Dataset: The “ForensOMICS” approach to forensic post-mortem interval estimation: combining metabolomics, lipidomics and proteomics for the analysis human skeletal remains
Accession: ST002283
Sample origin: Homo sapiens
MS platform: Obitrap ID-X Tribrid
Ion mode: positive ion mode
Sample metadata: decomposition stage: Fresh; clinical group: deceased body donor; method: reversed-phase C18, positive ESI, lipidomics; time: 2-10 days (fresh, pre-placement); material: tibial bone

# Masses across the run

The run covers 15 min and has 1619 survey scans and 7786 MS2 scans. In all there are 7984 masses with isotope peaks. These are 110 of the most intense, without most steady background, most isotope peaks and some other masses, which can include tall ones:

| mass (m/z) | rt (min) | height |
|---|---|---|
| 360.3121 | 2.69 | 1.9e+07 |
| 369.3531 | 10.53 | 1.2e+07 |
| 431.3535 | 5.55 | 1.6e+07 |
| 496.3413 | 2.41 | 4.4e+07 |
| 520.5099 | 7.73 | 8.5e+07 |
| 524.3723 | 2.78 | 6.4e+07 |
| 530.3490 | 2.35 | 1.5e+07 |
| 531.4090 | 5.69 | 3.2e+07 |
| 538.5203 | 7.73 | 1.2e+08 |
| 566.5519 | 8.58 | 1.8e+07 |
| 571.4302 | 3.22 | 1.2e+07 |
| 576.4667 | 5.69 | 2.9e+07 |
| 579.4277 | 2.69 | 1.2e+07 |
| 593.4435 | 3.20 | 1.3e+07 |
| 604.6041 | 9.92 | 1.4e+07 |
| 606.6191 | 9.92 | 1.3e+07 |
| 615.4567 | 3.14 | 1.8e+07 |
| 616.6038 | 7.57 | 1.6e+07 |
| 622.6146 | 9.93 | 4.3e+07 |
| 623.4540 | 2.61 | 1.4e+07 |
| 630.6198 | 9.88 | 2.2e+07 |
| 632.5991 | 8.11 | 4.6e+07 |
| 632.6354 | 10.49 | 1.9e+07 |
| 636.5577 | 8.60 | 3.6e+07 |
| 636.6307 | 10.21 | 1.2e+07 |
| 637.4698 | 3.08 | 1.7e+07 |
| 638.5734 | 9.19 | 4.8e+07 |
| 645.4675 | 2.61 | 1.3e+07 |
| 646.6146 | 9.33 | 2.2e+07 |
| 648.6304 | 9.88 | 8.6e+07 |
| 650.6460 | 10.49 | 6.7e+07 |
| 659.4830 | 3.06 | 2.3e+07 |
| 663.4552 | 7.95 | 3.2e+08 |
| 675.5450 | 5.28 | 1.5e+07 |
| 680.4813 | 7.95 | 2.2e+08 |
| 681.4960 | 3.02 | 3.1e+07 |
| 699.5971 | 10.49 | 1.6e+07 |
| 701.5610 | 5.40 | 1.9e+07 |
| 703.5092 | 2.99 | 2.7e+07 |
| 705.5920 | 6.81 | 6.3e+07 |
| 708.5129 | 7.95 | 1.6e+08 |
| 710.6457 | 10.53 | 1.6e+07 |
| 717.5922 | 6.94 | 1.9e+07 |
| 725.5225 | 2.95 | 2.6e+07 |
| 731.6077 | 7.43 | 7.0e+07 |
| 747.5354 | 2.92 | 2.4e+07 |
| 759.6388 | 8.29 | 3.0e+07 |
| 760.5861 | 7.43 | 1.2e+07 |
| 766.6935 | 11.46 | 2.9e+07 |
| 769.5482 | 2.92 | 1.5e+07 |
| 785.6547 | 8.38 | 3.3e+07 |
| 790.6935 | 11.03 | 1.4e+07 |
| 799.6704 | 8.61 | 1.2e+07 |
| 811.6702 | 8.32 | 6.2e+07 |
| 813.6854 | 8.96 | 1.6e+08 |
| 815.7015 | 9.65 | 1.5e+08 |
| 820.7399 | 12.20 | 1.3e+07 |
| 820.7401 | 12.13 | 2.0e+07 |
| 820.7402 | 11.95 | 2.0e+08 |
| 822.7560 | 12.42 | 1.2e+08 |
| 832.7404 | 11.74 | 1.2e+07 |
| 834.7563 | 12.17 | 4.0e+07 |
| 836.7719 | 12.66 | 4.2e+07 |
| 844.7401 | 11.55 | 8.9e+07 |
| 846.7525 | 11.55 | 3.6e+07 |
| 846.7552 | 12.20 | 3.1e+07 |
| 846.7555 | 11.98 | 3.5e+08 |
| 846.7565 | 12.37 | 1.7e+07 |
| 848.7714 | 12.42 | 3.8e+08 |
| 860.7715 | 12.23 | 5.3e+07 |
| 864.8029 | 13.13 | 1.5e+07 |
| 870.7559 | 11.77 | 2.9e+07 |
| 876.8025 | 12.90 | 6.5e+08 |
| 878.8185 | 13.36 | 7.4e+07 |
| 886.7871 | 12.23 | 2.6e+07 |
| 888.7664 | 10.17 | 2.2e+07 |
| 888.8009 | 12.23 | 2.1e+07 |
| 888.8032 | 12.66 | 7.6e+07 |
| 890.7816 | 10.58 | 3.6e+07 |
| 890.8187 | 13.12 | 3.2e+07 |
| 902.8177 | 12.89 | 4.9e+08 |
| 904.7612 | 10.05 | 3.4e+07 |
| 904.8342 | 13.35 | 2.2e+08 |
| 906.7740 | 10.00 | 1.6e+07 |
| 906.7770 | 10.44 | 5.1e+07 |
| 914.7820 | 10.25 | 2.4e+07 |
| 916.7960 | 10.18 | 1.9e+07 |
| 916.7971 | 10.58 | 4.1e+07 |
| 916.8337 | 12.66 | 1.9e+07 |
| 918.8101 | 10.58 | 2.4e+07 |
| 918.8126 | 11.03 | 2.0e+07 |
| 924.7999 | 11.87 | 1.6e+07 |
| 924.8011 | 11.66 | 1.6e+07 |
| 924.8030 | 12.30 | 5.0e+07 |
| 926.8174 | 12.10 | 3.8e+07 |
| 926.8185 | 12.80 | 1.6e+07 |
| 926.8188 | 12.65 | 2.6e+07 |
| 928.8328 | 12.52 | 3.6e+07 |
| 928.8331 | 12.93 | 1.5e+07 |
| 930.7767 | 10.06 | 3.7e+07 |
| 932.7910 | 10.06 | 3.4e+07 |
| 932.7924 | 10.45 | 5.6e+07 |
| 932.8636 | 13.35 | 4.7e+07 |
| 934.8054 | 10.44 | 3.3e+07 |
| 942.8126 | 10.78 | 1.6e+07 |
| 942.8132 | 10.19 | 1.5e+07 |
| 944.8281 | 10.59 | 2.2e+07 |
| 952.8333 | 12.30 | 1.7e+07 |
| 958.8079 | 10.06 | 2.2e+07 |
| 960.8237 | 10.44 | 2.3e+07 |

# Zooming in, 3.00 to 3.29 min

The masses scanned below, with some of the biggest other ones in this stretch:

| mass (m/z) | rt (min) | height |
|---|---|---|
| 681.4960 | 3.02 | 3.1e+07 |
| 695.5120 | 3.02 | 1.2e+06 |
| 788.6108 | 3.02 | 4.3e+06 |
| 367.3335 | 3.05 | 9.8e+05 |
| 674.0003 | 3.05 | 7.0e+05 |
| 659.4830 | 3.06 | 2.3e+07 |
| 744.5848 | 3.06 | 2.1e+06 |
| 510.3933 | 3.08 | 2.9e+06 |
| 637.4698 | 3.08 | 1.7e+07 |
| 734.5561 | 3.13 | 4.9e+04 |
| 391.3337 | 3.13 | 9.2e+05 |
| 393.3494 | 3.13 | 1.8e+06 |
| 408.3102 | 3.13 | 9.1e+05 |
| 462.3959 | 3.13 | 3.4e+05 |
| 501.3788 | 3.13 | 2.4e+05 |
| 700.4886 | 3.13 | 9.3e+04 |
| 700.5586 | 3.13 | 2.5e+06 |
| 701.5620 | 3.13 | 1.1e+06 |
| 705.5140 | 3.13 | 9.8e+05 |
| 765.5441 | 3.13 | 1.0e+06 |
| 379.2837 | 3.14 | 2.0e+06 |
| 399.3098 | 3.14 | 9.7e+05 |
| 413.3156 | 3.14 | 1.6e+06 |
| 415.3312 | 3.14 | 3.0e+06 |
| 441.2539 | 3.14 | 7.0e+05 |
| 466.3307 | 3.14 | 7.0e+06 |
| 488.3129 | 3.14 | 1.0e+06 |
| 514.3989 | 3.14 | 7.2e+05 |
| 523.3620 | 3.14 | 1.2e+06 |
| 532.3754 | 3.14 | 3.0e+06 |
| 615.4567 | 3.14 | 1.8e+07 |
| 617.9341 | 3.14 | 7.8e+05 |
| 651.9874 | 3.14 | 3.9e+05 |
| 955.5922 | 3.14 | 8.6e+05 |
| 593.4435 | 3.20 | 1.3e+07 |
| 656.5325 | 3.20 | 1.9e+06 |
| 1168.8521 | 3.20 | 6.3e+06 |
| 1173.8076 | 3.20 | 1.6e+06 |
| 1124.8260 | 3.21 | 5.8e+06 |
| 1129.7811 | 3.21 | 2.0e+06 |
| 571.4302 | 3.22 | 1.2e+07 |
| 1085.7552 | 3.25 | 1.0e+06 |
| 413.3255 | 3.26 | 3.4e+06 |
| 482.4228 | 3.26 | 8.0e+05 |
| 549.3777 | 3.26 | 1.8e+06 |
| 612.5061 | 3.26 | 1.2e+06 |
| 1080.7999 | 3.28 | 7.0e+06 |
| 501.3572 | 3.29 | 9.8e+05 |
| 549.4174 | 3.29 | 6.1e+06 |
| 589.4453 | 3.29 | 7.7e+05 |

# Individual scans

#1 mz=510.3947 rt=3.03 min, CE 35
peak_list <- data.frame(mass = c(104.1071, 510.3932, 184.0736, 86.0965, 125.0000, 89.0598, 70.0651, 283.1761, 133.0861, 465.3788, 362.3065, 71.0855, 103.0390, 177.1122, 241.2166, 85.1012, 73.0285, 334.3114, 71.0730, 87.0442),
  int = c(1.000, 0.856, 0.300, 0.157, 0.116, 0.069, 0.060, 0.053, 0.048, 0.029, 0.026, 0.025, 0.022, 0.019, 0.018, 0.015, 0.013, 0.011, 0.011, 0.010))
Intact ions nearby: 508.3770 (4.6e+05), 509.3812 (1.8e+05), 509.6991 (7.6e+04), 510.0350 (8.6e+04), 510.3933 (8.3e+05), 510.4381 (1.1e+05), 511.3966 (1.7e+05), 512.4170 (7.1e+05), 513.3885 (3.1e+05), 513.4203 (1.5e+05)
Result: [M+H]+ of LPC O-18:0, C26H56NO6P; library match, given at the level the spectrum supports. The spectrum gives chain length, not branching or attachment site.
Peaks: 71.0855: C5H11+ | 85.1012: C6H13+ | 86.0965: C5H12N+ | 104.1071: C5H14NO+ | 125.0000: C2H6O4P+ | 184.0736: C5H15NO4P+ | 510.3932: C26H57NO6P+ precursor

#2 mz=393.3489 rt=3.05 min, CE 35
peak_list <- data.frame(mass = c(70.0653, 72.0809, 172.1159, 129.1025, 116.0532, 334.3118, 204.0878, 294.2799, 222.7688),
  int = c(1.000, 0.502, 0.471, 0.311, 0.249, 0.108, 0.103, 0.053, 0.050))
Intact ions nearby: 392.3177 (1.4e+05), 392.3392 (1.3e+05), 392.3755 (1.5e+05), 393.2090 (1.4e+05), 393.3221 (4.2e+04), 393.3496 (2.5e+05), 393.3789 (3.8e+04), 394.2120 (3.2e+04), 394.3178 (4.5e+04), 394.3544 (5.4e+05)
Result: Small ions: 129.1025 C6H13N2O+, 72.0809 C4H10N+, 70.0653 C4H8N+. No formula scored well. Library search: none.

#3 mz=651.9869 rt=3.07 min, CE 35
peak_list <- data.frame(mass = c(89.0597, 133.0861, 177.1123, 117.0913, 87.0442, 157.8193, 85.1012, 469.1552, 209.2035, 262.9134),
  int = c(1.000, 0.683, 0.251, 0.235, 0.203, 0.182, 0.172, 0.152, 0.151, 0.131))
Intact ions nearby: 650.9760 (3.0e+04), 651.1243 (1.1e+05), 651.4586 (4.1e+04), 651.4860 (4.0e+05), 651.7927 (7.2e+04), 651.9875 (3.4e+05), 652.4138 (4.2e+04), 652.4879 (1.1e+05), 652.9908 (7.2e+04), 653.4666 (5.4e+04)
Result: Small ions: 117.0913 C6H13O2+, 89.0597 C4H9O2+, 87.0442 C4H7O2+, 85.1012 C6H13+. No formula scored well. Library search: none. The spectrum may be mixed.

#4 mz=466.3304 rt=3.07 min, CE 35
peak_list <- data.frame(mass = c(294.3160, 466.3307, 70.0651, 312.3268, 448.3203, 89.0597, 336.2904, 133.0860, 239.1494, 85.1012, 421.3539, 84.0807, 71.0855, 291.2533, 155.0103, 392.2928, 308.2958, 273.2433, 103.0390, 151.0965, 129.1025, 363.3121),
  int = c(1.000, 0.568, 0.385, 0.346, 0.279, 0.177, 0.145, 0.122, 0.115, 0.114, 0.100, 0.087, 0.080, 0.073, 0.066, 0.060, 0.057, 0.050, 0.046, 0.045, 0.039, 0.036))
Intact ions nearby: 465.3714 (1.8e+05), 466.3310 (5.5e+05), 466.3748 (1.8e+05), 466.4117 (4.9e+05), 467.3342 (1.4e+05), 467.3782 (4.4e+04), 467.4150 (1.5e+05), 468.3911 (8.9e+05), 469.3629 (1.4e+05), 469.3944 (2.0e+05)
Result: Likely the lipid LPE O-18:1 (C23H48NO6P, [M+H]+). The spectrum may be mixed.
Peaks: 70.0651: C4H8N+ | 71.0855: C5H11+ | 84.0807: C5H10N+ | 85.1012: C6H13+ | 103.0390: C4H7O3+ | 155.0103: C3H8O5P+ | 273.2433: C16H33O3+ | 294.3160: C20H40N+ | 308.2958: C20H38NO+ | 312.3268: C20H42NO+ | 336.2904: C21H38NO2+ | 392.2928: C20H43NO4P+ (C3H6O2 lost) | 448.3203: C23H47NO5P+ (H2O lost) | 466.3307: C23H49NO6P+ precursor

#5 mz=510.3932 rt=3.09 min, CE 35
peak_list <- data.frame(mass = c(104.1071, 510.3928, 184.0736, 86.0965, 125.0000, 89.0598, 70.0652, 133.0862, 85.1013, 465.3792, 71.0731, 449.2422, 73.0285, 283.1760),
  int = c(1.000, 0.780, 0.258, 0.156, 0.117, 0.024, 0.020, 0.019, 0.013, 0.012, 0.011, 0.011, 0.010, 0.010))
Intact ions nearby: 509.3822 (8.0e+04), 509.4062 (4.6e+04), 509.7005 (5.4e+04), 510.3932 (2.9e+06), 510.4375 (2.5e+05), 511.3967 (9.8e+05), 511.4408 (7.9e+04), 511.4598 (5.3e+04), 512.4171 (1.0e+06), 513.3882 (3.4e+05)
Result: Likely the lipid LPC O-18:0 (C26H56NO6P, [M+H]+).
Peaks: 86.0965: C5H12N+ | 104.1071: C5H14NO+ | 125.0000: C2H6O4P+ | 184.0736: C5H15NO4P+ | 510.3928: C26H57NO6P+ precursor

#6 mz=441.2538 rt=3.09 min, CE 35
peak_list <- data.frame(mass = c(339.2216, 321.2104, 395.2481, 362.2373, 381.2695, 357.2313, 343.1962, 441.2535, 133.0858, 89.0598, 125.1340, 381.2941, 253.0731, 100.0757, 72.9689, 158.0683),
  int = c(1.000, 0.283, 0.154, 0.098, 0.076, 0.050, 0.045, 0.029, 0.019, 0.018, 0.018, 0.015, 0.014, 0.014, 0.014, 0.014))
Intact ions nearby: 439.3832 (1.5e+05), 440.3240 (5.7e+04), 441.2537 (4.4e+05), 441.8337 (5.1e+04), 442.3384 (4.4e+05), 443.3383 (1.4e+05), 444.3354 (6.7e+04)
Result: Precursor loses CH2O2 to 395.2481. Candidate ion formulas, none certain: C21H37N4O4S+, score 0.46. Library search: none.

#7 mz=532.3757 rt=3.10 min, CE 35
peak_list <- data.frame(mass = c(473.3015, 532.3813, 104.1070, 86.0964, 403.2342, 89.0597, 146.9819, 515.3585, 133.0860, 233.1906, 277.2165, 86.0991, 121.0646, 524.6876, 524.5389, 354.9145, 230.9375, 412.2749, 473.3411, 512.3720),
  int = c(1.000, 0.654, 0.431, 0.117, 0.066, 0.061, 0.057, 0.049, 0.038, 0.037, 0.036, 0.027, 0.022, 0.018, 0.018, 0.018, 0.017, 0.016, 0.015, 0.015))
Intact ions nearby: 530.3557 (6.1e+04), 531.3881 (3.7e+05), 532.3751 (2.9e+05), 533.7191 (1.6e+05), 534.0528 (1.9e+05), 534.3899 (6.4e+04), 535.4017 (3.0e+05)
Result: Precursor loses C3H9N to 473.3015. Small ions: 104.1070 C5H14NO+, 89.0597 C4H9O2+, 86.0964 C5H12N+. Candidate ion formulas, none certain: C26H56NNaO6P+, score 0.17. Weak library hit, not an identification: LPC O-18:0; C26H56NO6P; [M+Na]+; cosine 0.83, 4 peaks.

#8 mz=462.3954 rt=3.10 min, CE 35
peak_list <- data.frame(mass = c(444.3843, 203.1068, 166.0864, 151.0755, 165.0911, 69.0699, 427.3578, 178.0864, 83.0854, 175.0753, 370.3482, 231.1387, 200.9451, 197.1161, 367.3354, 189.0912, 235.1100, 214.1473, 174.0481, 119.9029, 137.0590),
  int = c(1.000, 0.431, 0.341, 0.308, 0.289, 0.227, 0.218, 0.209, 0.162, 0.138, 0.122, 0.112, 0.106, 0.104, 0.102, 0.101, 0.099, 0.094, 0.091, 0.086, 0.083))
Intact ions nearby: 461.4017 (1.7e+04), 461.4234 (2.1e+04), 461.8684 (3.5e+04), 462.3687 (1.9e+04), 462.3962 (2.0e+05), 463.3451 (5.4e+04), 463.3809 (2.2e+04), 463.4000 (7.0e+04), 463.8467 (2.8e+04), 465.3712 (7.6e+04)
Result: Best ion formula, uncertain: C29H52NO3+.
Peaks: 69.0699: C5H9+ | 83.0854: C6H11+ | 137.0590: C8H9O2+ | 151.0755: C9H11O2+ | 165.0911: C10H13O2+ | 166.0864: C9H12NO2+ | 175.0753: C11H11O2+ | 178.0864: C10H12NO2+ | 189.0912: C12H13O2+ | 203.1068: C13H15O2+ | 231.1387: C15H19O2+ | 367.3354: C27H43+ | 370.3482: C26H44N+ (C3H8O3 lost) | 427.3578: C29H47O2+ (H2O + NH3 lost) | 444.3843: C29H50NO2+ (H2O lost)

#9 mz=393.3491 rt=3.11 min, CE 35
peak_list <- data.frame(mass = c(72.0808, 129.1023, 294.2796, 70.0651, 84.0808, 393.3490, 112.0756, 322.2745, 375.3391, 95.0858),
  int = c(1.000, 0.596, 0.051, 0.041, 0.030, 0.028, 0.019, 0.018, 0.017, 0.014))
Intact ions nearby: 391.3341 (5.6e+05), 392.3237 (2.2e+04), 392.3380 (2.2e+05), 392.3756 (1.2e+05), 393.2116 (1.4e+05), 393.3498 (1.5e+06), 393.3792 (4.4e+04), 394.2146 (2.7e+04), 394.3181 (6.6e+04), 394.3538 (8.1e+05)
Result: Formula only (level 4): C24H44N2O2, [M+H]+.
Peaks: 70.0651: C4H8N+ | 72.0808: C4H10N+ | 129.1023: C6H13N2O+ | 294.2796: C19H36NO+ (C5H9NO lost) | 393.3490: C24H45N2O2+ precursor

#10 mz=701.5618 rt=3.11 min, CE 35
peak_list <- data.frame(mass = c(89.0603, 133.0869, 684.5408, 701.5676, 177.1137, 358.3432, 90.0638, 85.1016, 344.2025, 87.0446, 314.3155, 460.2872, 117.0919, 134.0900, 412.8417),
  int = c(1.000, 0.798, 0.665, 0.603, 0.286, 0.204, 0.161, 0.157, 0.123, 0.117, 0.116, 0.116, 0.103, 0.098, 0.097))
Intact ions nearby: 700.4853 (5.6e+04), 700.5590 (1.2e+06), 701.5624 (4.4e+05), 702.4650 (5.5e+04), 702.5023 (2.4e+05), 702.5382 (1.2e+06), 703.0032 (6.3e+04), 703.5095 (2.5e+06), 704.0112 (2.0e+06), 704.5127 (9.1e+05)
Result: C36H78NO11+; most likely C36H74O11 as [M+NH4]+. No structure assigned. The selected precursor is its M+1 isotope peak.

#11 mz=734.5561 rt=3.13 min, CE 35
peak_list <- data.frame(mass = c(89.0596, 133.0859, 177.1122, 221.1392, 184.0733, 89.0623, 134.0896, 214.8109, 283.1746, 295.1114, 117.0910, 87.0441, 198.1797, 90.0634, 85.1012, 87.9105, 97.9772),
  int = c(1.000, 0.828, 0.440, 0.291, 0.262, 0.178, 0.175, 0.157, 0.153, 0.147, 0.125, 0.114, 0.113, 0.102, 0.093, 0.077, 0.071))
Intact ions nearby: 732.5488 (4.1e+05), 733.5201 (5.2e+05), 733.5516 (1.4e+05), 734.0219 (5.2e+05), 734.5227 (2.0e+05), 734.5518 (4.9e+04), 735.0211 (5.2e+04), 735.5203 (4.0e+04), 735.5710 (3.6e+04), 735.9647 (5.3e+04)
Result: Best ion formula, uncertain: C41H77NNaO8+. Another ion of the same compound would help confirm this. The spectrum may be mixed.
Peaks: 85.1012: C6H13+ | 87.0441: C4H7O2+ | 117.0910: C6H13O2+ | 283.1746: C12H27O7+

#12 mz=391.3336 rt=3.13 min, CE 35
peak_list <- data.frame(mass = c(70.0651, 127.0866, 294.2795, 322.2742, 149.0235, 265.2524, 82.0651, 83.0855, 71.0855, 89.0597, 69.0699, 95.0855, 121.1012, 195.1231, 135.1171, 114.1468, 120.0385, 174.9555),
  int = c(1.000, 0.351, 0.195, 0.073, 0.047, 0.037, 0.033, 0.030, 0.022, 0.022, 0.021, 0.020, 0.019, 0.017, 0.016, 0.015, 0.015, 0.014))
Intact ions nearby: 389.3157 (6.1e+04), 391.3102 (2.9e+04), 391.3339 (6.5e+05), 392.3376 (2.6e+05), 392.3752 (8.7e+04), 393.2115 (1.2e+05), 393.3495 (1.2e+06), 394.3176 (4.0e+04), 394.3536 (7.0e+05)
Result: Small ions: 127.0866 C6H11N2O+, 70.0651 C4H8N+. Candidate ion formulas, none certain: C24H43N2O2+, score 0.44. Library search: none.

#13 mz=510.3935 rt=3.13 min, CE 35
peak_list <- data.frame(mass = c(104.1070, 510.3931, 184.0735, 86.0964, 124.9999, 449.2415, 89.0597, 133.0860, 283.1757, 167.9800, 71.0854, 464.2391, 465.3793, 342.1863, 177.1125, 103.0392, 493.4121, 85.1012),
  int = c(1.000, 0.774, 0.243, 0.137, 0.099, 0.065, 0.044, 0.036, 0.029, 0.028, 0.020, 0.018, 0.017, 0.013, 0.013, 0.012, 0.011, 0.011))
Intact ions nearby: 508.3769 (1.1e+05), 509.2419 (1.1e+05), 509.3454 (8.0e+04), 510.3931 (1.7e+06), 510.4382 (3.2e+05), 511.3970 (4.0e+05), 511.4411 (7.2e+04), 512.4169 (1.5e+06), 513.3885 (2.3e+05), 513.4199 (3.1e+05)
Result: Likely the lipid LPC O-18:0 (C26H56NO6P, [M+H]+).
Peaks: 86.0964: C5H12N+ | 104.1070: C5H14NO+ | 124.9999: C2H6O4P+ | 184.0735: C5H15NO4P+ | 510.3931: C26H57NO6P+ precursor

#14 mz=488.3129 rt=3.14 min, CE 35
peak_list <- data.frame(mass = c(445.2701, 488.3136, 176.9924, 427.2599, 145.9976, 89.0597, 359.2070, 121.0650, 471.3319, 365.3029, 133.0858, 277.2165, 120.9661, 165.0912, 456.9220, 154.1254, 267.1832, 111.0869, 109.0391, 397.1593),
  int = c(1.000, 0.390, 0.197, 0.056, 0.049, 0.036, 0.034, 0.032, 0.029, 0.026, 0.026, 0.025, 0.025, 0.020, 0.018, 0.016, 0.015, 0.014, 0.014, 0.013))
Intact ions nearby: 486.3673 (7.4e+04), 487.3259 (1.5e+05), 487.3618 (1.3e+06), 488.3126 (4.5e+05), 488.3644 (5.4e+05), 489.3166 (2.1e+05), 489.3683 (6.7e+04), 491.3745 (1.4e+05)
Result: Comes out with scan 4, and the two masses fit one molecule, C23H48NO6P, as [M+H]+ there and [M+Na]+ here. Likely the lipid LPE O-18:1 (C23H48NO6P, [M+Na]+). The spectrum may be mixed.
Peaks: 145.9976: C2H6NNaO3P+ | 176.9924: C3H7NaO5P+ | 427.2599: C21H41NaO5P+ (C2H7NO lost) | 445.2701: C21H43NaO6P+ (C2H5N lost) | 488.3136: C23H48NNaO6P+ precursor

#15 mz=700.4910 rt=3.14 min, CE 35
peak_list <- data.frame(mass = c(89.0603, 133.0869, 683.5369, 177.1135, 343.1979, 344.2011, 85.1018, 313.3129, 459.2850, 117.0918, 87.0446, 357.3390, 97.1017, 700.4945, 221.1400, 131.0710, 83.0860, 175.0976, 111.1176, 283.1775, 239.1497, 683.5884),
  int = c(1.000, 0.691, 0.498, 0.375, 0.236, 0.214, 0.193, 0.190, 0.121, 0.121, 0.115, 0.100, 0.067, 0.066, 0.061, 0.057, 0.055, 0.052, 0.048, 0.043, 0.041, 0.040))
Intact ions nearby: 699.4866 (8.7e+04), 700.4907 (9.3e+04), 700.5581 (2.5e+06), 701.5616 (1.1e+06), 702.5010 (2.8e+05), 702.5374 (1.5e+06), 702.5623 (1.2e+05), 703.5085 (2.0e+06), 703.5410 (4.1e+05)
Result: Small ions: 97.1017 C7H13+, 89.0603 C4H9O2+, 87.0446 C4H7O2+, 85.1018 C6H13+, 83.0860 C6H11+. No formula scored well. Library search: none. The spectrum may be mixed.

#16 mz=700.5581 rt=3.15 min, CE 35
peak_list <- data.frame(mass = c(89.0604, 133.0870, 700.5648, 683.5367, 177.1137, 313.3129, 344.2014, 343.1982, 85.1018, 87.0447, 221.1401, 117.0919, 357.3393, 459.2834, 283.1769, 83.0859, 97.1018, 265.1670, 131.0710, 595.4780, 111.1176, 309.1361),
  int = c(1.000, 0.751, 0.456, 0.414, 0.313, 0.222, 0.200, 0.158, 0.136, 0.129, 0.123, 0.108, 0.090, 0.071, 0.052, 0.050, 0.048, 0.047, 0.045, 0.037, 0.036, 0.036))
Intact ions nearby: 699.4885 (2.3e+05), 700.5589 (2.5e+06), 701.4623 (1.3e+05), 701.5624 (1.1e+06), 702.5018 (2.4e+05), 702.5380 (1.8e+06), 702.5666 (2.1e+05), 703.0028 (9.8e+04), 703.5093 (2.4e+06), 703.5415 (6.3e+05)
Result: C36H78NO11+; most likely C36H74O11 as [M+NH4]+. No structure assigned.

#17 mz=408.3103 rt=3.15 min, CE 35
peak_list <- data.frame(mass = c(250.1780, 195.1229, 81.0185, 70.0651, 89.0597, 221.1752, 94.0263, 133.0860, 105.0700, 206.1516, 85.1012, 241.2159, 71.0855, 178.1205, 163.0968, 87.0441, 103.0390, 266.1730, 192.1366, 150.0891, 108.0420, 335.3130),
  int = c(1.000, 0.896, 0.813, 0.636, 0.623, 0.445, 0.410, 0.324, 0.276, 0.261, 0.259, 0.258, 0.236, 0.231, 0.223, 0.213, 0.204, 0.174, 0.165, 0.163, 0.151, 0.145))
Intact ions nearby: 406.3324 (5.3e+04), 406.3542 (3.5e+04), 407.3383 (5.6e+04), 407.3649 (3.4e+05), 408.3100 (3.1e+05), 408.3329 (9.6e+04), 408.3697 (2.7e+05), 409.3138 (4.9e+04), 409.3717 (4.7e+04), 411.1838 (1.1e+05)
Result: Best ion formula, uncertain: C22H43NNaO4+. The spectrum may be mixed.
Peaks: 70.0651: C4H8N+ | 71.0855: C5H11+ | 85.1012: C6H13+ | 87.0441: C4H7O2+ | 94.0263: C3H5NNaO+ | 103.0390: C4H7O3+ | 105.0700: C8H9+ | 108.0420: C4H7NNaO+ | 150.0891: C7H13NNaO+ | 163.0968: C7H15O4+ | 178.1205: C9H17NNaO+ | 192.1366: C10H19NNaO+ | 206.1516: C11H21NNaO+ | 221.1752: C11H25O4+ | 241.2159: C15H29O2+ | 250.1780: C13H25NNaO2+ | 266.1730: C13H25NNaO3+

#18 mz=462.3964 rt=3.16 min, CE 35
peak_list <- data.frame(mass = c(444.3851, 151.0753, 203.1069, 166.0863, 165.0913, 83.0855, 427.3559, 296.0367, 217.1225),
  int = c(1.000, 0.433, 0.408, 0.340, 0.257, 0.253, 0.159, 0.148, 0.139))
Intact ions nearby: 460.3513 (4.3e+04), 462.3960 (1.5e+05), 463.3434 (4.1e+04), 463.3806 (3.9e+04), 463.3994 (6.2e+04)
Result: Best ion formula, uncertain: C29H52NO3+.
Peaks: 83.0855: C6H11+ | 151.0753: C9H11O2+ | 165.0913: C10H13O2+ | 166.0863: C9H12NO2+ | 203.1069: C13H15O2+ | 217.1225: C14H17O2+ | 427.3559: C29H47O2+ (H2O + NH3 lost) | 444.3851: C29H50NO2+ (H2O lost)

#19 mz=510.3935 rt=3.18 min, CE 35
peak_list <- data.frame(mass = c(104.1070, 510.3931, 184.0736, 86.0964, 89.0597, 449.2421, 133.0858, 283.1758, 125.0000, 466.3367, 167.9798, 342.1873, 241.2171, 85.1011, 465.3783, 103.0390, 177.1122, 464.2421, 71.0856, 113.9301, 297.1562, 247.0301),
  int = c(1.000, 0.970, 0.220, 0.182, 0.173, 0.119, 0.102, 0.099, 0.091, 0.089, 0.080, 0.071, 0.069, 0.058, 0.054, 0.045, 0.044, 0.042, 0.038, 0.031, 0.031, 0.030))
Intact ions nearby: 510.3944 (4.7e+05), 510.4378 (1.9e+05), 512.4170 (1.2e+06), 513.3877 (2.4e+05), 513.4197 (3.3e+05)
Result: Composition C26H57NO6P+; not identified further.
Peaks: 85.1011: C6H13+ | 86.0964: C5H12N+ | 103.0390: C4H7O3+ | 104.1070: C5H14NO+ | 125.0000: C2H6O4P+ | 184.0736: C5H15NO4P+ | 241.2171: C15H29O2+ | 510.3931: C26H57NO6P+ precursor

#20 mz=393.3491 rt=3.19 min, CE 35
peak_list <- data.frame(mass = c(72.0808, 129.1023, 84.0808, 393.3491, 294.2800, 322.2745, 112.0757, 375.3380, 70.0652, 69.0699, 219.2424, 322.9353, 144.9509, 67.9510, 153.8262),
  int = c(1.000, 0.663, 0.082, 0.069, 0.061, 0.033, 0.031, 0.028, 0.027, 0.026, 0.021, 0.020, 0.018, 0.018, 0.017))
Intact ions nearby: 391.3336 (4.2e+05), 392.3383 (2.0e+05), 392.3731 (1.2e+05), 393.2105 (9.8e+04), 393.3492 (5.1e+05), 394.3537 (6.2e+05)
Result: Small ions: 129.1023 C6H13N2O+, 84.0808 C5H10N+, 72.0808 C4H10N+. No formula scored well. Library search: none.

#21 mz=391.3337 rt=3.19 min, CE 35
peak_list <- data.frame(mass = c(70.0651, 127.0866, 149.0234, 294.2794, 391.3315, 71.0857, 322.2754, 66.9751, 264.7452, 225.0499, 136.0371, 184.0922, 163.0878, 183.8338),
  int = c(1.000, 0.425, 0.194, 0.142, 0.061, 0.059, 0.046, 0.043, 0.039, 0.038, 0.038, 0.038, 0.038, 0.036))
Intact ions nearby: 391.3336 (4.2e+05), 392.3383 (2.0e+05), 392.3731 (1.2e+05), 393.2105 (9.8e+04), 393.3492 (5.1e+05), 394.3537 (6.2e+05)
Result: Small ions: 127.0866 C6H11N2O+, 71.0857 C5H11+, 70.0651 C4H8N+. Candidate ion formulas, none certain: C24H43N2O2+, score 0.16. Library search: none.

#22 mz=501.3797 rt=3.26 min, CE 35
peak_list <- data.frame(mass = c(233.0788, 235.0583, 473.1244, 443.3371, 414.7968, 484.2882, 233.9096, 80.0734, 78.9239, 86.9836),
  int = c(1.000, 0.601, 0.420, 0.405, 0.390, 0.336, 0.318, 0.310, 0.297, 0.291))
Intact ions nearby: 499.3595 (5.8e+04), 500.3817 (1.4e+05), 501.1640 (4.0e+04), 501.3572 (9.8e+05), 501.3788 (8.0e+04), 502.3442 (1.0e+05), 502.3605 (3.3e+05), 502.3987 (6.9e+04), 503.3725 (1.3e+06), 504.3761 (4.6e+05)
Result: Composition C28H53O7+; not identified further. Another ion of the same compound would help confirm this. The spectrum may be mixed.

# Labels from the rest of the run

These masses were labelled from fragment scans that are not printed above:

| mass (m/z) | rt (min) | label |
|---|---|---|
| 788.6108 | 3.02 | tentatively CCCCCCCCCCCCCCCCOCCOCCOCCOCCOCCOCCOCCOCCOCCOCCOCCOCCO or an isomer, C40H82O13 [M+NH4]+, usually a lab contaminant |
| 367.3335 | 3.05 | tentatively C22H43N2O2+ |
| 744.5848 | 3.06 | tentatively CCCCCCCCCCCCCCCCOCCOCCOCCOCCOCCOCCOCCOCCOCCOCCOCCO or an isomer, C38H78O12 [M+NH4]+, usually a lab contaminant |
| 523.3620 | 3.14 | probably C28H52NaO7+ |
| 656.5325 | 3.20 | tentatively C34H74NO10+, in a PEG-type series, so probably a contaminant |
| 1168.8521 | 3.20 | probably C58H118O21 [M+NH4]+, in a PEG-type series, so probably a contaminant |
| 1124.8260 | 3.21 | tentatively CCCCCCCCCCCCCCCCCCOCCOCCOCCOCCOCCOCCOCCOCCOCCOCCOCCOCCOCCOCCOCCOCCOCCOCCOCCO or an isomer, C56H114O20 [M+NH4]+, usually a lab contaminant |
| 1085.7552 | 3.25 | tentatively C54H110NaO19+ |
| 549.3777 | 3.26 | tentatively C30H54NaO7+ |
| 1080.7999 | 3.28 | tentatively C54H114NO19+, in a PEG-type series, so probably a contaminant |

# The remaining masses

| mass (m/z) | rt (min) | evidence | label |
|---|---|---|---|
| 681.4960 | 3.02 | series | likely an ethoxylated polymer, one of a series 44.026 Da apart in neutral mass |
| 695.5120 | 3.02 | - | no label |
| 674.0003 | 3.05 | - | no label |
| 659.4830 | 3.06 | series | likely an ethoxylated polymer, one of a series 44.026 Da apart in neutral mass |
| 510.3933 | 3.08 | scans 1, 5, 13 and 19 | putatively LPC O-18:0, C26H56NO6P [M+H]+ |
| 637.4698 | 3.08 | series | likely an ethoxylated polymer, one of a series 44.026 Da apart in neutral mass |
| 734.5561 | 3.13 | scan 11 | tentatively C41H77NNaO8+ (the spectrum may be mixed) |
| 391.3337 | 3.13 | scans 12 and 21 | no label |
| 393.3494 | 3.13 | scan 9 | probably C24H44N2O2 [M+H]+ |
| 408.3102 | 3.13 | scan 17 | tentatively C22H43NNaO4+ (the spectrum may be mixed) |
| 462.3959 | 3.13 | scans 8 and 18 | tentatively C29H52NO3+ |
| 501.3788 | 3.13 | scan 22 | probably C28H53O7+ (the spectrum may be mixed) |
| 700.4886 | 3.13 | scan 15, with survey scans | probably an isotope peak of 699.4879 |
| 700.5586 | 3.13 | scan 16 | probably C36H74O11 [M+NH4]+, in a PEG-type series, so probably a contaminant |
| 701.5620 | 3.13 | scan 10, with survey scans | probably an isotope peak of 700.5586 |
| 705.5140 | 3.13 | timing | probably [M+Na]+ of the molecule that gives 700.5586 (C36H74O11), in a PEG-type series, so probably a contaminant |
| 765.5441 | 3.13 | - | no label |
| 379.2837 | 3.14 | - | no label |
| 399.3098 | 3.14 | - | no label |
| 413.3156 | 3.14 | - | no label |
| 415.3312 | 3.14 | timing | probably [M+Na]+ of the molecule that gives 393.3494 (C24H44N2O2) |
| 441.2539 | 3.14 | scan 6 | no label |
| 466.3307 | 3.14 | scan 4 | likely LPE O-18:1, C23H48NO6P [M+H]+ (the spectrum may be mixed) |
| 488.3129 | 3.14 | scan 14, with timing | probably [M+Na]+ of the molecule that gives 466.3307 (likely LPE O-18:1) |
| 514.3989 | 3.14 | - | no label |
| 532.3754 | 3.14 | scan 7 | no label |
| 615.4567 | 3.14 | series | likely an ethoxylated polymer, one of a series 44.026 Da apart in neutral mass |
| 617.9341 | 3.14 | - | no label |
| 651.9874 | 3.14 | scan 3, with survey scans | probably an isotope peak of 651.4857 |
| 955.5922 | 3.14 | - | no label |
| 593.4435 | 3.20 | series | likely an ethoxylated polymer, one of a series 44.026 Da apart in neutral mass |
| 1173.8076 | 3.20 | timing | probably [M+Na]+ of the molecule that gives 1168.8521 (C58H118O21), in a PEG-type series, so probably a contaminant |
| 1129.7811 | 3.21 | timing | probably [M+Na]+ of the molecule that gives 1124.8260 (C56H114O20), usually a lab contaminant |
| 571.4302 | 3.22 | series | likely an ethoxylated polymer, one of a series 44.026 Da apart in neutral mass |
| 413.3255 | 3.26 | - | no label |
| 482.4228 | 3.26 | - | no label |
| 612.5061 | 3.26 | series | likely an ethoxylated polymer, one of a series 44.026 Da apart in neutral mass |
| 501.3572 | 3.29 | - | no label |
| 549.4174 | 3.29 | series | likely an ethoxylated polymer, one of a series 44.026 Da apart in neutral mass |
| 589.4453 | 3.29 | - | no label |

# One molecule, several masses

- At 3.13 min, 2 masses probably come from one molecule, C36H74O11, in a PEG-type series, so probably a contaminant: 700.5586 [M+NH4]+ and 705.5140 [M+Na]+.
- At 3.13 min, 2 masses probably come from one molecule, C24H44N2O2: 393.3494 [M+H]+ and 415.3312 [M+Na]+.
- At 3.14 min, 2 masses probably come from one molecule, likely LPE O-18:1 (C23H48NO6P): 466.3307 [M+H]+ and 488.3129 [M+Na]+.
- At 3.20 min, 2 masses probably come from one molecule, C58H118O21, in a PEG-type series, so probably a contaminant: 1168.8521 [M+NH4]+ and 1173.8076 [M+Na]+.
- At 3.21 min, 2 masses probably come from one molecule, tentatively CCCCCCCCCCCCCCCCCCOCCOCCOCCOCCOCCOCCOCCOCCOCCOCCOCCOCCOCCOCCOCCOCCOCCOCCOCCO or an isomer (C56H114O20), usually a lab contaminant: 1124.8260 [M+NH4]+ and 1129.7811 [M+Na]+.